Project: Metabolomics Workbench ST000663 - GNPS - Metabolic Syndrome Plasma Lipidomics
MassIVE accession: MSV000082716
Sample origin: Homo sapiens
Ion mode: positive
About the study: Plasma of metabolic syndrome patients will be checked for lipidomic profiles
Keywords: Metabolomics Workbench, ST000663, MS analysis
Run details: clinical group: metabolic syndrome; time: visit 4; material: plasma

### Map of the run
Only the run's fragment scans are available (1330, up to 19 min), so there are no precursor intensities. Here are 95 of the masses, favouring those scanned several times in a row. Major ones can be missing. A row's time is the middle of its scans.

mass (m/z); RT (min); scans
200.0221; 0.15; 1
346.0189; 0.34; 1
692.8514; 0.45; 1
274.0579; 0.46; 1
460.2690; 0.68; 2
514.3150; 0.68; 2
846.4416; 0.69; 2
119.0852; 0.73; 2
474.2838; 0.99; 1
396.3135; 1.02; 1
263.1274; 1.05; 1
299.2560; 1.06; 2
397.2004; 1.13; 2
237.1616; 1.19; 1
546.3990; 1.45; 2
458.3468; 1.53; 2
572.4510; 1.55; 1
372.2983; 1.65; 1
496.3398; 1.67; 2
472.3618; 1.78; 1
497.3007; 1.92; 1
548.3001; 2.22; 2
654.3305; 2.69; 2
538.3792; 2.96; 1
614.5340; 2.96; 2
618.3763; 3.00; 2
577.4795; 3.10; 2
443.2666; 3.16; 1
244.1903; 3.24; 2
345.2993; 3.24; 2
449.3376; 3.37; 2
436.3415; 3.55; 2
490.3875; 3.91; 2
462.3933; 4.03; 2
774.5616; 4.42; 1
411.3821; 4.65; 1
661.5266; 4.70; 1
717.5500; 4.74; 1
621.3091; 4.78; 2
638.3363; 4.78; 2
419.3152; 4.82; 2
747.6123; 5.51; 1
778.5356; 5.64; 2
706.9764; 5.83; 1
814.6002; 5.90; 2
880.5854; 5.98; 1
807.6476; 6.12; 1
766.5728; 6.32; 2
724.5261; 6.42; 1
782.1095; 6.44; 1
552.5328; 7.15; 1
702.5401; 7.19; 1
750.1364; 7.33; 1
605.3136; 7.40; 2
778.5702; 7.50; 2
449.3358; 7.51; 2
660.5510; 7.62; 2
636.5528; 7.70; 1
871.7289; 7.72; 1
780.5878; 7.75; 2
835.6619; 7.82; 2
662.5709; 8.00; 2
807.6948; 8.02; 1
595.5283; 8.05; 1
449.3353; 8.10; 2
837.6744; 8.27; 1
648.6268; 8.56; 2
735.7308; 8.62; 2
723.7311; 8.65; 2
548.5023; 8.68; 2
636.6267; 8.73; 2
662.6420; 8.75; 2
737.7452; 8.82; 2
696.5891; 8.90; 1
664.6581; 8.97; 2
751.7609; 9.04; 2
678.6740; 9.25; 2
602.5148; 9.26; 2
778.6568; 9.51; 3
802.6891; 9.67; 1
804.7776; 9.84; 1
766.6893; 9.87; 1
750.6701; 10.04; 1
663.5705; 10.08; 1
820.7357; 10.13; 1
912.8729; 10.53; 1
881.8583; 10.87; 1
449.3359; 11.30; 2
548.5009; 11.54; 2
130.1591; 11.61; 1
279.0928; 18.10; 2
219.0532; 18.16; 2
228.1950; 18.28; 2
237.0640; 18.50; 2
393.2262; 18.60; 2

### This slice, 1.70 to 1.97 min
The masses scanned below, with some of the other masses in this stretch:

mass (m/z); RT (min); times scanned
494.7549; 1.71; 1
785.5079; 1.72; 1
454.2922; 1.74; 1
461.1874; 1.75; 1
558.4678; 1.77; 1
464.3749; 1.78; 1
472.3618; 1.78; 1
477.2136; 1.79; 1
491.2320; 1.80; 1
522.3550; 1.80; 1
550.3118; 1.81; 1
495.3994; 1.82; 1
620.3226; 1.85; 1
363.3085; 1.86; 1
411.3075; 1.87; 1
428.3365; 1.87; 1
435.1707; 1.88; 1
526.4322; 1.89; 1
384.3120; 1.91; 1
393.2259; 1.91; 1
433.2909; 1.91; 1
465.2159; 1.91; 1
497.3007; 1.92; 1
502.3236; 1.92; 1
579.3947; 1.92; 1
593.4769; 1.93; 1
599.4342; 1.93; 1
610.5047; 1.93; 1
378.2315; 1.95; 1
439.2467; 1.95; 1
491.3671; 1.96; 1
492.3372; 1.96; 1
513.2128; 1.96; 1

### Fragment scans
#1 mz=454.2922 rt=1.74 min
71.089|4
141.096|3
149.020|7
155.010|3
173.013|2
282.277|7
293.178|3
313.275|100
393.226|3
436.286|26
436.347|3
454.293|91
lysophosphatidylethanolamine; LPE 16:0; C21H44NO7P; [M+H]+.
Annotated peaks:
- 454.293 precursor
- 313.275 C19H37O3+

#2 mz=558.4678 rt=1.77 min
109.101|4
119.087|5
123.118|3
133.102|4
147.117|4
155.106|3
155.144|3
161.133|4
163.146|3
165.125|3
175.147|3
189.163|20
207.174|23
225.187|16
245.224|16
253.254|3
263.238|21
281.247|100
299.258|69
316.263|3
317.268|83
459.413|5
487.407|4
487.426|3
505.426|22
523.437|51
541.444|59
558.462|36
Best ion formula, uncertain: C32H64NO6+. Estimated probability 0.89.
Annotated peaks:
- 541.444 C32H61O6+ (NH3 lost)
- 523.437 C32H59O5+ (H2O + NH3 lost)
- 505.426 C32H57O4+ (2 H2O + NH3 lost)
- 317.268 C18H37O4+
- 299.258 C18H35O3+
- 281.247 C18H33O2+
- 263.238 C18H31O+
- 225.187 C14H25O2+
- 207.174 C14H23O+
- 189.163 C14H21+
- 119.087 C9H11+
- 109.101 C8H13+

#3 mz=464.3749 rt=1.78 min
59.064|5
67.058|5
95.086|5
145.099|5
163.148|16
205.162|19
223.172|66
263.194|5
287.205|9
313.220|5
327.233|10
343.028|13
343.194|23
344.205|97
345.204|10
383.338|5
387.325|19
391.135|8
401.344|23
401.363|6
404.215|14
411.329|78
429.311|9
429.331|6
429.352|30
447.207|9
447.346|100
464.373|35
Best ion formula, uncertain: C28H50NO4+. This scan alone may not settle the call.

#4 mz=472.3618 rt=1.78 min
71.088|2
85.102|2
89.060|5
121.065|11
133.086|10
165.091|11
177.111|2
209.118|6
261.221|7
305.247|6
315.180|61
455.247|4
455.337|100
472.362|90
Ion C26H50NO6+, likely [M+NH4]+ of C26H46O6; structure open. Estimated probability 0.98.
Annotated peaks:
- 472.362 precursor
- 455.337 C26H47O6+ (NH3 lost)
- 315.180 C16H27O6+
- 209.118 C12H17O3+
- 165.091 C10H13O2+
- 121.065 C8H9O+

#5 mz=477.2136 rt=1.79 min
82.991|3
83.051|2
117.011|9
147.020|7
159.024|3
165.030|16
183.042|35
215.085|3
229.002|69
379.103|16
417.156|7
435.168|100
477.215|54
Best ion formula, uncertain: C22H39O7P2+. Estimated probability 0.74. Class: Benzene and substituted derivatives.
Annotated peaks:
- 477.215 precursor
- 435.168 C19H33O7P2+ (C3H6 lost)
- 229.002 C5H11O6P2+
- 165.030 C5H10O4P+
- 147.020 C5H8O3P+

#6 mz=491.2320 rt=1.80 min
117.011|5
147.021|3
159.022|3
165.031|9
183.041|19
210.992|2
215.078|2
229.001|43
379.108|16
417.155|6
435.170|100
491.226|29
Best ion formula, uncertain: C23H41O7P2+. Estimated probability 0.59.
Annotated peaks:
- 435.170 C19H33O7P2+ (C4H8 lost)
- 379.108 C15H25O7P2+
- 165.031 C5H10O4P+

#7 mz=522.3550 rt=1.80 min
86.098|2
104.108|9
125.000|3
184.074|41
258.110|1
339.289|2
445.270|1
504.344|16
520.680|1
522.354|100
Fragments are those of a lysophosphatidylcholine. Mass fits LPC 18:1, C26H52NO7P, as [M+H]+.
Annotated peaks:
- 522.354 precursor
- 504.344 C26H51NO6P+ (H2O lost)
- 339.289 C21H39O3+
- 184.074 C5H15NO4P+
- 125.000 C2H6O4P+
- 104.108 C5H14NO+
- 86.098 C5H12N+

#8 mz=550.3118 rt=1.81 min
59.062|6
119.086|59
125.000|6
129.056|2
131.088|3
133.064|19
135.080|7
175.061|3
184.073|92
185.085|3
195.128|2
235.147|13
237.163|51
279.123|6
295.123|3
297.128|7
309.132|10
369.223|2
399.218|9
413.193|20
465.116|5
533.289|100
Precursor loses NH3 to 533.289. Low-mass fragments fit 119.086 C9H11+. Candidate ion formulas, none certain: C26H49NO9P+ 0.29. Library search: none.

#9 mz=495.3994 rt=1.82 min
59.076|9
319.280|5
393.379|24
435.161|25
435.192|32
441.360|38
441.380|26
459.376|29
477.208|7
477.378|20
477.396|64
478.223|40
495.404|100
Best ion formula, uncertain: C30H55O5+. This scan alone may not settle the call.

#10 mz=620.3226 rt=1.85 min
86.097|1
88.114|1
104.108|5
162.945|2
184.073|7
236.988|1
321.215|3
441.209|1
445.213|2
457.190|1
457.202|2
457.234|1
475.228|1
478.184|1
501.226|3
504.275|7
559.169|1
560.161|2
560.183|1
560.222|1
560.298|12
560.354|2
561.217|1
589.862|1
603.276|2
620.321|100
Low-mass fragments fit 104.108 C5H14NO+, 86.097 C5H12N+. Possible markers: 104.108 (choline). Formula: undetermined. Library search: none.

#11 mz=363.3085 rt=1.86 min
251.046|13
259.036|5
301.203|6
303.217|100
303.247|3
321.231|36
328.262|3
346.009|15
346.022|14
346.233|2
Best ion formula, uncertain: C20H43O5+. Another ion of the same compound would help confirm this. Much of the strong signal is not assigned to this ion.

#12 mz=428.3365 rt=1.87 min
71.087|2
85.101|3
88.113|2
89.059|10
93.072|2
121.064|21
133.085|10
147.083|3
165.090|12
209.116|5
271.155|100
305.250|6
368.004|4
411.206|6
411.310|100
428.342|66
Precursor loses NH3 to 411.310. Candidate ion formulas, none certain: C24H46NO5+ 0.86. The first would be C24H42O5 as [M+NH4]+. Under C24H46NO5+: assigned product ions: 411.310 C24H43O5+, 271.155 C14H23O5+, 209.116 C12H17O3+, 165.090 C10H13O2+, 121.064 C8H9O+. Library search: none.

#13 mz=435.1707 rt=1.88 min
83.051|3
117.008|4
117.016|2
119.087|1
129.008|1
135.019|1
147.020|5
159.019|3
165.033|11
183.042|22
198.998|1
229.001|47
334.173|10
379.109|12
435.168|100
Ion C19H33O7P2+, likely [M+H]+ of C19H32O7P2; structure open. Estimated probability 0.93.
Annotated peaks:
- 435.168 precursor
- 379.109 C15H25O7P2+ (C4H8 lost)
- 229.001 C5H11O6P2+
- 147.020 C5H8O3P+
Possible structures for C19H32O7P2 [M+H]+ (probability):
- CC(C)(C)c1ccc(OP2OCC(CO)(COP(O)O)CO2)c(C(C)(C)C)c1 (in silico) (20%)
- not listed (80%)

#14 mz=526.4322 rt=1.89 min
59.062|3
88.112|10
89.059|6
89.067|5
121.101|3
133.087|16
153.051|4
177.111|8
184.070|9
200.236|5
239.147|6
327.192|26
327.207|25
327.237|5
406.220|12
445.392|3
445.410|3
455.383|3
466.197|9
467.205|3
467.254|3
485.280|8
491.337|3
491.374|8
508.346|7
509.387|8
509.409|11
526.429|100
Precursor loses NH3 to 509.409. Low-mass fragments fit 121.101 C9H13+, 89.059 C4H9O2+, 88.112 C5H14N+. Possible markers: 89.059 (polyethylene glycol unit). Formula: undetermined. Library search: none.

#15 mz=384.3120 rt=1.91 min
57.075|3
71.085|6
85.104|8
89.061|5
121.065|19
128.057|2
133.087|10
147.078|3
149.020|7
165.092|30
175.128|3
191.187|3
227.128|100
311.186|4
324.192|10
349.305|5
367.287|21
Ion C22H42NO4+, likely [M+NH4]+ of C22H38O4; structure open. Estimated probability 0.93.
Annotated peaks:
- 367.287 C22H39O4+ (NH3 lost)
- 227.128 C12H19O4+
- 165.092 C10H13O2+
- 121.065 C8H9O+
- 71.085 C5H11+
Possible structures for C22H38O4 [M+NH4]+ (probability):
- 2-[2-(2-decoxyethoxy)ethoxy]ethoxybenzene, CCCCCCCCCCOCCOCCOCCOc1ccccc1 (11%)
- not listed (89%)

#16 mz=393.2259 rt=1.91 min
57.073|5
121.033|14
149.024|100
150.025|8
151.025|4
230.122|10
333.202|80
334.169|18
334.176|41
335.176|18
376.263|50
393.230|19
Ion C22H33O6+, likely [M+H]+ of C22H32O6; structure open.

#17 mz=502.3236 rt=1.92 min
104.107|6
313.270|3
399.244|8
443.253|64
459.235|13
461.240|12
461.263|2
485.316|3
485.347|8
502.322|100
Precursor loses C3H9N to 443.253. Low-mass fragments fit 104.107 C5H14NO+. Formula: undetermined. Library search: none.

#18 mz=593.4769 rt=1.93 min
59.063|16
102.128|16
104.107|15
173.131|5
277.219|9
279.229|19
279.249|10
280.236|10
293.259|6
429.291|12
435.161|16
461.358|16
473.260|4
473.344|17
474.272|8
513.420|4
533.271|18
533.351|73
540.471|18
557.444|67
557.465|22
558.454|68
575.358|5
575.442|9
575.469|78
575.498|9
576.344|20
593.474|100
Best ion formula, uncertain: C36H65O6+.

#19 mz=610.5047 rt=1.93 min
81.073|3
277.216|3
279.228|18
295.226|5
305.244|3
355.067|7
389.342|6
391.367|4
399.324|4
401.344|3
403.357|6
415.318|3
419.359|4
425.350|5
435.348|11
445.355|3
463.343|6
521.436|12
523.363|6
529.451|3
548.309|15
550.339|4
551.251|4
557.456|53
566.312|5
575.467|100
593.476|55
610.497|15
Ion C36H68NO6+, likely [M+NH4]+ of C36H64O6; structure open. Estimated probability 0.95.
Annotated peaks:
- 593.476 C36H65O6+ (NH3 lost)
- 575.467 C36H63O5+ (H2O + NH3 lost)
- 557.456 C36H61O4+ (2 H2O + NH3 lost)
- 521.436 C36H57O2+
- 435.348 C27H47O4+
- 403.357 C27H47O2+
- 389.342 C26H45O2+
- 295.226 C18H31O3+

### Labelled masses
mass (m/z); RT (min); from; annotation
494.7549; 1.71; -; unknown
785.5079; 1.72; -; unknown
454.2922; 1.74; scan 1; LPE 16:0, C21H44NO7P [M+H]+
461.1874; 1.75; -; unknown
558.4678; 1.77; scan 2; tentatively C32H64NO6+
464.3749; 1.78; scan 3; tentatively C28H50NO4+
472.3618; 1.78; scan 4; probably C26H46O6 [M+NH4]+, in a PEG-type series, so probably a contaminant
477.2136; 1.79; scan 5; tentatively C22H39O7P2+
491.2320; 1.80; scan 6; tentatively C23H41O7P2+
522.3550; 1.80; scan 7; LPC 18:1, C26H52NO7P [M+H]+
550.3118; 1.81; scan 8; unknown
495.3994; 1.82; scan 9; tentatively C30H55O5+
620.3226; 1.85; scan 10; unknown
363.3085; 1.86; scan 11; tentatively C20H43O5+ (the spectrum may be mixed)
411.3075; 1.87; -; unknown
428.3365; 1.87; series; probably an ethoxylated polymer, in a series 44.026 Da apart in neutral mass
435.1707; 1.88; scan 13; probably C19H32O7P2 [M+H]+
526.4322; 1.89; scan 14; unknown
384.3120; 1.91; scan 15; probably C22H38O4 [M+NH4]+, in a PEG-type series, so probably a contaminant
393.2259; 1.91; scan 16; probably C22H32O6 [M+H]+
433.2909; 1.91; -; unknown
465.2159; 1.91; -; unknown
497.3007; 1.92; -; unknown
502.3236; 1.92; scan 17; unknown
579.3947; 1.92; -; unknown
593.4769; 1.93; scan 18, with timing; probably [M+H]+ of the molecule that gives 610.5047 (C36H64O6)
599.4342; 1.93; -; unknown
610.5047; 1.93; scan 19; probably C36H64O6 [M+NH4]+
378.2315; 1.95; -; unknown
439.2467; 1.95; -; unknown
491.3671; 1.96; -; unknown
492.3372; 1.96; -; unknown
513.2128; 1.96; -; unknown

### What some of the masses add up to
- At 1.93 min, 2 masses probably come from one molecule, C36H64O6: 610.5047 [M+NH4]+ and 593.4769 [M+H]+.